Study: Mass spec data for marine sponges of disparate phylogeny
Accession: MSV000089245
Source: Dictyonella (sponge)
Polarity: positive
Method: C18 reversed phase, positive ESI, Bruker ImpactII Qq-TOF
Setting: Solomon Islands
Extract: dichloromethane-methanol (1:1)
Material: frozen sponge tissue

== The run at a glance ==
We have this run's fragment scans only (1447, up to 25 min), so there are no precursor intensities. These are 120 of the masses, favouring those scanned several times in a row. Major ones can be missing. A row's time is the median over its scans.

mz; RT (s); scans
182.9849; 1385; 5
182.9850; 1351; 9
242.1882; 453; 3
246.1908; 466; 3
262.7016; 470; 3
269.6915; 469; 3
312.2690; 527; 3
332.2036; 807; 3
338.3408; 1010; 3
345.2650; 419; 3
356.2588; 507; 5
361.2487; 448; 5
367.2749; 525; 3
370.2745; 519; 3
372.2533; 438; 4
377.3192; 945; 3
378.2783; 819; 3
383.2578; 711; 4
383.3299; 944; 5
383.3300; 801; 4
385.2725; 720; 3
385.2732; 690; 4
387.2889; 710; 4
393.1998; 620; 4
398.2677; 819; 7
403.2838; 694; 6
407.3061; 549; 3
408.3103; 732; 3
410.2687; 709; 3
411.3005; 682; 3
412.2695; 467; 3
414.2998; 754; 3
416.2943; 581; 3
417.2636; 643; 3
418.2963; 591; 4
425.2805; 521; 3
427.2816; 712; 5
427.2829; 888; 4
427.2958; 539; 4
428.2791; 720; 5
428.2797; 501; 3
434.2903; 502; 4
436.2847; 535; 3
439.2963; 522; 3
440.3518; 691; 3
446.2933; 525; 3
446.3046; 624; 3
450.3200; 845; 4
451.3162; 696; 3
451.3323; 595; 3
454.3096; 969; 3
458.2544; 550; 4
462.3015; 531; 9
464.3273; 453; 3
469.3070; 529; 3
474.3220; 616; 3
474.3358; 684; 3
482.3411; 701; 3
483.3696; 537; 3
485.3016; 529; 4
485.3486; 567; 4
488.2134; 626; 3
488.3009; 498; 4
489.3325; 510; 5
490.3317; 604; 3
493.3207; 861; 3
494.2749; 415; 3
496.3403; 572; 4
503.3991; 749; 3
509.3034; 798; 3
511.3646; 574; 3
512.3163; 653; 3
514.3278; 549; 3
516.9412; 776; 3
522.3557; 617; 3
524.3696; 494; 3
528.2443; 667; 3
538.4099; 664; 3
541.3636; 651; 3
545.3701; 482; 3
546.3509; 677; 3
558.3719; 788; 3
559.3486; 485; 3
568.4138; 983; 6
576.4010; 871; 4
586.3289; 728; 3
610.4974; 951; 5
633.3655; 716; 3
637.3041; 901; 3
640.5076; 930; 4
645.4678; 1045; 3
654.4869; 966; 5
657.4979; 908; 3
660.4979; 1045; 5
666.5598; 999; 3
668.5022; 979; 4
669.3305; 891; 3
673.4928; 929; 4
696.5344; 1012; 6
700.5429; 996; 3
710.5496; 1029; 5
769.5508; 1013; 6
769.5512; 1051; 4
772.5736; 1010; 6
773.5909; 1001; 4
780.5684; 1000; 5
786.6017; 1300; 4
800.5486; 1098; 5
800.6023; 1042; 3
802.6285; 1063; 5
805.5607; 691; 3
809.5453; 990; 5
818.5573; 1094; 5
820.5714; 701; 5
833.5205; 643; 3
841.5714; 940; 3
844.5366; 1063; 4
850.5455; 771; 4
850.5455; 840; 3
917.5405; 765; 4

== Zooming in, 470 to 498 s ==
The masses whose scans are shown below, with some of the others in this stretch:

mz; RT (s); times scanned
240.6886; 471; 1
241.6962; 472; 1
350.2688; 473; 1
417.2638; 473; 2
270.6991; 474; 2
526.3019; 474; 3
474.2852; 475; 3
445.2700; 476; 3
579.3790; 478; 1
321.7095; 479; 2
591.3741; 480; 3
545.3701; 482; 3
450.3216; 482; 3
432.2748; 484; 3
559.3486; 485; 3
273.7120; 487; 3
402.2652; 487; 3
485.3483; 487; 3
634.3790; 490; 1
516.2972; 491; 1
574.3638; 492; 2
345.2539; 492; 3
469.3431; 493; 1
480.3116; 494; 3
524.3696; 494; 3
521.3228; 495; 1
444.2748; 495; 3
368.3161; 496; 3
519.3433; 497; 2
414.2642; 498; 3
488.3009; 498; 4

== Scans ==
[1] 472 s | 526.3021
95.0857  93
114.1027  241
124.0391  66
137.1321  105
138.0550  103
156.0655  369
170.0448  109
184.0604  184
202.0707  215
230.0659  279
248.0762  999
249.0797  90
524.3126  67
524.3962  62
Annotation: Candidate ion formulas, none certain: C27H44NO9+ 0.62. Assuming C27H44NO9+: peaks explained: 248.0762 C9H14NO7+, 230.0659 C9H12NO6+, 202.0707 C8H12NO5+, 184.0604 C8H10NO4+, 170.0448 C7H8NO4+, 156.0655 C7H10NO3+, 138.0550 C7H8NO2+, 124.0391 C6H6NO2+, 95.0857 C7H11+.

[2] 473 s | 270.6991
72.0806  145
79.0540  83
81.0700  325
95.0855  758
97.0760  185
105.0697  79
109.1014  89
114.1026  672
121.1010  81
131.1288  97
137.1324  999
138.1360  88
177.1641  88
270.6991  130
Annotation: Unassigned.

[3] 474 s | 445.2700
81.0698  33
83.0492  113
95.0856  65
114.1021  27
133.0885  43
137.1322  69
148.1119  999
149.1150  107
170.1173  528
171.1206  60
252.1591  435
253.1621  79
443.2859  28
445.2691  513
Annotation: Ion formula probably C25H37N2O5+. Confidence 0.66.
Annotated peaks:
- 445.2691 C25H37N2O5+ (precursor)
- 252.1591 C14H22NO3+
- 170.1173 C9H16NO2+
- 148.1119 C10H14N+
- 95.0856 C7H11+
- 83.0492 C5H7O+

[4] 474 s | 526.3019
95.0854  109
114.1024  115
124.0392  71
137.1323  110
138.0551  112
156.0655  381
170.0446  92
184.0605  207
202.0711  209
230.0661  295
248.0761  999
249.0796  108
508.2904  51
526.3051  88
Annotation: Candidate ion formulas, none certain: C27H44NO9+ 0.83. Assuming C27H44NO9+: fragment formulas: 508.2904 C27H42NO8+, 248.0761 C9H14NO7+, 230.0661 C9H12NO6+, 202.0711 C8H12NO5+, 184.0605 C8H10NO4+, 170.0446 C7H8NO4+, 156.0655 C7H10NO3+, 138.0551 C7H8NO2+, 124.0392 C6H6NO2+, 95.0854 C7H11+.

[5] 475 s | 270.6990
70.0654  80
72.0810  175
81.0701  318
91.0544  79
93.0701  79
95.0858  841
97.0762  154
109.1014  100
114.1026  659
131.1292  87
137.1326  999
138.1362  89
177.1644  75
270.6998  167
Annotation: By mass alone: 70.0654 C4H8N+.

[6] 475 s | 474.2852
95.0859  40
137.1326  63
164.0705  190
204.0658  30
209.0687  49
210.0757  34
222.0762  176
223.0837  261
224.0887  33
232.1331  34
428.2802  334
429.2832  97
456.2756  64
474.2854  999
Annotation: Likely formula C27H39NO6 ([M+H]+, ion C27H40NO6+). Confidence 0.83.
Annotated peaks:
- 474.2854 C27H40NO6+ (precursor)
- 456.2756 C27H38NO5+
- 428.2802 C26H38NO4+
- 232.1331 C14H18NO2+
- 222.0762 C11H12NO4+
- 210.0757 C10H12NO4+
- 204.0658 C11H10NO3+
- 164.0705 C9H10NO2+
- 95.0859 C7H11+

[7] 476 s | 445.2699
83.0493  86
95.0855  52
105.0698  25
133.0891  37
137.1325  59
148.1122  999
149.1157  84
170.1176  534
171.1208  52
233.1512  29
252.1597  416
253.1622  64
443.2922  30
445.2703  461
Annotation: Ion formula probably C25H37N2O5+. Confidence 0.66.
Annotated peaks:
- 445.2703 C25H37N2O5+ (precursor)
- 252.1597 C14H22NO3+
- 170.1176 C9H16NO2+
- 148.1122 C10H14N+
- 95.0855 C7H11+
- 83.0493 C5H7O+

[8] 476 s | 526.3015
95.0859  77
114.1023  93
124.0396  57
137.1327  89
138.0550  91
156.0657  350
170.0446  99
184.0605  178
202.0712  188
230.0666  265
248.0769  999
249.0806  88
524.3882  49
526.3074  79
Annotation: By mass alone: 95.0859 C7H11+.

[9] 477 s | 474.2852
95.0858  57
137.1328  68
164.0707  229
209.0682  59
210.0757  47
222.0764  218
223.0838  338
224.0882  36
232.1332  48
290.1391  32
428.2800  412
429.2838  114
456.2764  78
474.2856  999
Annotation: Likely formula C27H39NO6 ([M+H]+, ion C27H40NO6+). Confidence 0.83.
Annotated peaks:
- 474.2856 C27H40NO6+ (precursor)
- 456.2764 C27H38NO5+
- 428.2800 C26H38NO4+
- 290.1391 C16H20NO4+
- 232.1332 C14H18NO2+
- 222.0764 C11H12NO4+
- 210.0757 C10H12NO4+
- 164.0707 C9H10NO2+
- 95.0858 C7H11+

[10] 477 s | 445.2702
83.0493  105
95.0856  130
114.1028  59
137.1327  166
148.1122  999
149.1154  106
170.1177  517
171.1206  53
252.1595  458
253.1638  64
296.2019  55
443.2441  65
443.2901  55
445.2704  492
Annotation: Ion formula probably C25H37N2O5+. Confidence 0.66.
Annotated peaks:
- 445.2704 C25H37N2O5+ (precursor)
- 296.2019 C20H26NO+
- 252.1595 C14H22NO3+
- 170.1177 C9H16NO2+
- 148.1122 C10H14N+
- 95.0856 C7H11+
- 83.0493 C5H7O+

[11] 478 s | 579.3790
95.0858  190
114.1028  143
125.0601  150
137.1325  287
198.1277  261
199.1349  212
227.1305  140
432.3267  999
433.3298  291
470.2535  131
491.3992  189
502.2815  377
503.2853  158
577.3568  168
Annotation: By mass alone: 95.0858 C7H11+.

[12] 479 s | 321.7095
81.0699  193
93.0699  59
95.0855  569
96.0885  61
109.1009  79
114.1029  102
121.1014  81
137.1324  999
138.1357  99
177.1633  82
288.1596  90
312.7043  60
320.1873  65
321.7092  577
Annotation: By mass alone: 121.1014 C9H13+, 109.1009 C8H13+, 95.0855 C7H11+, 93.0699 C7H9+, 81.0699 C6H9+.

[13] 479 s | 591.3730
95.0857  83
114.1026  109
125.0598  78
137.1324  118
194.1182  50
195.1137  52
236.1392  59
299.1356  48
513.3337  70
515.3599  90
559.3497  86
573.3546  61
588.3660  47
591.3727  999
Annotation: Neutral losses: CH4O to 559.3497. By mass alone: 95.0857 C7H11+.

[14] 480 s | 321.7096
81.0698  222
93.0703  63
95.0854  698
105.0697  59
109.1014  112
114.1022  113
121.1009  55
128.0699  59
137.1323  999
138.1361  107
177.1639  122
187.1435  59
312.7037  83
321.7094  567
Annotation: By mass alone: 121.1009 C9H13+, 109.1014 C8H13+, 105.0697 C8H9+, 95.0854 C7H11+, 93.0703 C7H9+, 81.0698 C6H9+.

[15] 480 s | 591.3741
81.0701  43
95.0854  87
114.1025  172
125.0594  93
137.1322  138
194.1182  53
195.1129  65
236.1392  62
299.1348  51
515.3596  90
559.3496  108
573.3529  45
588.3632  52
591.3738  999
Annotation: Neutral losses: CH4O to 559.3496. By mass alone: 95.0854 C7H11+, 81.0701 C6H9+. Candidate ion formulas, none certain: C31H51N4O7+ 0.24.

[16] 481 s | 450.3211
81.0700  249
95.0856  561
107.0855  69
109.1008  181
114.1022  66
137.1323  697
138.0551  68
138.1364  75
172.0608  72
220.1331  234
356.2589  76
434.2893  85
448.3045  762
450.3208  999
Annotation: The ion is C26H44NO5+. Confidence 0.99.
Annotated peaks:
- 450.3208 C26H44NO5+ (precursor)
- 434.2893 C25H40NO5+
- 356.2589 C23H34NO2+
- 220.1331 C13H18NO2+
- 172.0608 C7H10NO4+
- 138.0551 C7H8NO2+
- 109.1008 C8H13+
- 107.0855 C8H11+
- 95.0856 C7H11+
- 81.0700 C6H9+

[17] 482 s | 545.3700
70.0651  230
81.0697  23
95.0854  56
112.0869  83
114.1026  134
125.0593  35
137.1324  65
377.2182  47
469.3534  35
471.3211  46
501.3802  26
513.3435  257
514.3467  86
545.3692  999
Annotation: Likely formula C30H48N4O5 ([M+H]+, ion C30H49N4O5+). Confidence 0.90.
Annotated peaks:
- 545.3692 C30H49N4O5+ (precursor)
- 513.3435 C29H45N4O4+
- 501.3802 C29H49N4O3+
- 471.3211 C28H43N2O4+
- 469.3534 C28H45N4O2+
- 377.2182 C19H29N4O4+
- 125.0593 C7H9O2+
- 114.1026 C5H12N3+
- 112.0869 C5H10N3+
- 95.0854 C7H11+
- 81.0697 C6H9+
- 70.0651 C4H8N+

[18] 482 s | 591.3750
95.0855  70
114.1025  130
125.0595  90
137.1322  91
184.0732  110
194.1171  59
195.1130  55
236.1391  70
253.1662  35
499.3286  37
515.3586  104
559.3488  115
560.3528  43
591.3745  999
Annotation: Neutral losses: CH4O to 559.3488. By mass alone: 95.0855 C7H11+. Candidate ion formulas, none certain: C31H51N4O7+ 0.46.

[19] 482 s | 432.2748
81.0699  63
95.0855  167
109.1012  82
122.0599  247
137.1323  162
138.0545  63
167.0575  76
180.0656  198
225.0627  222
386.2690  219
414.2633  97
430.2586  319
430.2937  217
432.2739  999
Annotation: Likely formula C25H37NO5 ([M+H]+, ion C25H38NO5+). Confidence 0.95.
Annotated peaks:
- 432.2739 C25H38NO5+ (precursor)
- 414.2633 C25H36NO4+
- 386.2690 C24H36NO3+
- 180.0656 C9H10NO3+
- 138.0545 C7H8NO2+
- 122.0599 C7H8NO+
- 109.1012 C8H13+
- 95.0855 C7H11+
- 81.0699 C6H9+

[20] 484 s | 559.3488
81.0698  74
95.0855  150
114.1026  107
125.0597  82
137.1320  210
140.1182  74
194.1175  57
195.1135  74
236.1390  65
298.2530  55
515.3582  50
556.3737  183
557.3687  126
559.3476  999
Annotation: Neutral losses: CO2 to 515.3582. By mass alone: 95.0855 C7H11+, 81.0698 C6H9+.

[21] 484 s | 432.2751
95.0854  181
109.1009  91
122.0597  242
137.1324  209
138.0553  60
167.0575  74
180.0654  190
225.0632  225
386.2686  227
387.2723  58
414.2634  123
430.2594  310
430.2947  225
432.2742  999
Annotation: Likely formula C25H37NO5 ([M+H]+, ion C25H38NO5+). Confidence 0.96.
Annotated peaks:
- 432.2742 C25H38NO5+ (precursor)
- 414.2634 C25H36NO4+
- 386.2686 C24H36NO3+
- 180.0654 C9H10NO3+
- 138.0553 C7H8NO2+
- 122.0597 C7H8NO+
- 109.1009 C8H13+
- 95.0854 C7H11+

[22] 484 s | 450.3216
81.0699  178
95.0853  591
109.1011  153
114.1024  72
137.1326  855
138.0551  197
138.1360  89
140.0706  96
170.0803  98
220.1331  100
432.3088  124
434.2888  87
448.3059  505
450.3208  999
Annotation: The ion is C26H44NO5+. Confidence 0.99.
Annotated peaks:
- 450.3208 C26H44NO5+ (precursor)
- 434.2888 C25H40NO5+
- 432.3088 C26H42NO4+
- 220.1331 C13H18NO2+
- 170.0803 C8H12NO3+
- 140.0706 C7H10NO2+
- 138.0551 C7H8NO2+
- 109.1011 C8H13+
- 95.0853 C7H11+
- 81.0699 C6H9+

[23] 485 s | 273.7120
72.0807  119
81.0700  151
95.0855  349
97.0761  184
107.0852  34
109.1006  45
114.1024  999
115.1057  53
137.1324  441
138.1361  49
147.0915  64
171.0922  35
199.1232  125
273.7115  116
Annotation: By mass alone: 72.0807 C4H10N+.

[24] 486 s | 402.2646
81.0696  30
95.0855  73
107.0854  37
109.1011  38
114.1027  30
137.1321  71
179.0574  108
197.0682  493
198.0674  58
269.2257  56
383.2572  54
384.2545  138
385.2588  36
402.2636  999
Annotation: Neutral losses: H2O to 384.2545. Candidate ion formulas, none certain: C24H36NO4+ 0.83. Top candidate: [M+H]+ of C24H35NO4. Assuming C24H36NO4+: fragment formulas: 384.2545 C24H34NO3+, 269.2257 C20H29+, 109.1011 C8H13+, 107.0854 C8H11+, 95.0855 C7H11+, 81.0696 C6H9+.

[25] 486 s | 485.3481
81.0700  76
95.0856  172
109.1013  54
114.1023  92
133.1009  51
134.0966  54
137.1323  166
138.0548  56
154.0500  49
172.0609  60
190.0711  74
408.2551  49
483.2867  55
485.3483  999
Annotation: By mass alone: 134.0966 C9H12N+, 133.1009 C10H13+, 109.1013 C8H13+, 95.0856 C7H11+, 81.0700 C6H9+.

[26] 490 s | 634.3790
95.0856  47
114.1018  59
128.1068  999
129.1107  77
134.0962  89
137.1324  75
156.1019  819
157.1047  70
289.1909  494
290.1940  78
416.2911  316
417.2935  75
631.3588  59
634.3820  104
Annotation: By mass alone: 134.0962 C9H12N+, 114.1018 C5H12N3+.

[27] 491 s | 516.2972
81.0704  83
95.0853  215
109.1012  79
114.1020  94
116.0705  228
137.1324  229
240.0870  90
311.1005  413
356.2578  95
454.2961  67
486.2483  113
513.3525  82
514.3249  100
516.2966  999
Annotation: By mass alone: 116.0705 C5H10NO2+, 109.1012 C8H13+, 95.0853 C7H11+, 81.0704 C6H9+.

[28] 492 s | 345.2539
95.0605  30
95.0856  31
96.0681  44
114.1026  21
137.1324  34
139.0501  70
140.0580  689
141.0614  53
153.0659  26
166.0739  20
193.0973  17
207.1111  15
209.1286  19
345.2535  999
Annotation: Candidate ion formulas, none certain: C21H33N2O2+ 0.30.

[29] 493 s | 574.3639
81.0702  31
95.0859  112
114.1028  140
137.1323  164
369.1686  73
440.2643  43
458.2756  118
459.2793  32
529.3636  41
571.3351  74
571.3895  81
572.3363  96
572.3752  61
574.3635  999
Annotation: By mass alone: 95.0859 C7H11+, 81.0702 C6H9+.

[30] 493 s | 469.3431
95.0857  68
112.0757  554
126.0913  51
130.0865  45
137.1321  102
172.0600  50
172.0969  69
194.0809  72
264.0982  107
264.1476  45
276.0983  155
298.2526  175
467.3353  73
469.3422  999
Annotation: Likely formula C29H44N2O3 ([M+H]+, ion C29H45N2O3+). Confidence 0.79.
Annotated peaks:
- 298.2526 C21H32N+
- 194.0809 C10H12NO3+
- 172.0969 C8H14NO3+
- 130.0865 C6H12NO2+
- 126.0913 C7H12NO+
- 112.0757 C6H10NO+
- 95.0857 C7H11+

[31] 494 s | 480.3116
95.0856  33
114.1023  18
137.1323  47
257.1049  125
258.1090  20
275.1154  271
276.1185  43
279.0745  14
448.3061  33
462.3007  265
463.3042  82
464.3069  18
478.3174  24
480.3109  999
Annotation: Neutral losses: H2O to 462.3007. By mass alone: 95.0856 C7H11+.

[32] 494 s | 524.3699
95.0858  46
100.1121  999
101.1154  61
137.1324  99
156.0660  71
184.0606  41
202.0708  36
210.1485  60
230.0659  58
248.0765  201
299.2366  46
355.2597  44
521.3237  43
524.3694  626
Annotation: By mass alone: 100.1121 C6H14N+. Candidate ion formulas, none certain: C26H55NO7P+ 0.23.

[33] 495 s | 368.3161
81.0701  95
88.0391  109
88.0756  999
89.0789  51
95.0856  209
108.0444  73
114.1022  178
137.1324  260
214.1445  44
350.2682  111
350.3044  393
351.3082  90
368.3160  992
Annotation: Likely formula C22H41NO3 ([M+H]+, ion C22H42NO3+). Confidence 0.92.
Annotated peaks:
- 368.3160 C22H42NO3+ (precursor)
- 350.3044 C22H40NO2+
- 214.1445 C11H20NO3+
- 108.0444 C6H6NO+
- 95.0856 C7H11+
- 88.0756 C4H10NO+
- 88.0391 C3H6NO2+
- 81.0701 C6H9+

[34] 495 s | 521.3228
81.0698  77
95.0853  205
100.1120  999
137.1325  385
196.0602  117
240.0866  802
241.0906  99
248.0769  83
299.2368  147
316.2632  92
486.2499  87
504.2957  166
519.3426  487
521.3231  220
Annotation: Ion formula probably C28H45N2O7+. Confidence 0.65.
Annotated peaks:
- 521.3231 C28H45N2O7+ (precursor)
- 504.2957 C28H42NO7+
- 316.2632 C21H34NO+
- 299.2368 C21H31O+
- 248.0769 C9H14NO7+
- 240.0866 C11H14NO5+
- 196.0602 C9H10NO4+
- 100.1120 C6H14N+
- 95.0853 C7H11+
- 81.0698 C6H9+

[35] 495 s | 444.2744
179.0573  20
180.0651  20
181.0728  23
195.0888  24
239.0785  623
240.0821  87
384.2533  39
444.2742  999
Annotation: Candidate ion formulas, none certain: C26H38NO5+ 0.59.

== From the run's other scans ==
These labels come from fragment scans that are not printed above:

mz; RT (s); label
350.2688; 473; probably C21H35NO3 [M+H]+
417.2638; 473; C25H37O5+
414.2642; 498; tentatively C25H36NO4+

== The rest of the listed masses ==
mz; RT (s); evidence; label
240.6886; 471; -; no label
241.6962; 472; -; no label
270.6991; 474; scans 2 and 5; no label
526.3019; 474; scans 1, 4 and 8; no label
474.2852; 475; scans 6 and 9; probably C27H39NO6 [M+H]+
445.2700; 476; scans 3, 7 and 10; tentatively C25H37N2O5+
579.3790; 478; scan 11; no label
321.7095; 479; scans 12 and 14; no label
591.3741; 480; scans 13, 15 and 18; no label
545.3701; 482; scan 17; probably C30H48N4O5 [M+H]+
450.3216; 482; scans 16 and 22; C26H44NO5+
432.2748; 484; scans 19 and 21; probably C25H37NO5 [M+H]+
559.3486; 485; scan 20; no label
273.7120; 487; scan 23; no label
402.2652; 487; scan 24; no label
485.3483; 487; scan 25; no label
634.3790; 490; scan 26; no label
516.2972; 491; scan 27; no label
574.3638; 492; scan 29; no label
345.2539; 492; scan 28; no label
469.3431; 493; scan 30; probably C29H44N2O3 [M+H]+
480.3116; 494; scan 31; no label
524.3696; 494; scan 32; no label
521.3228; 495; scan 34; tentatively C28H45N2O7+
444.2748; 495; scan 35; no label
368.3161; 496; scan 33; probably C22H41NO3 [M+H]+
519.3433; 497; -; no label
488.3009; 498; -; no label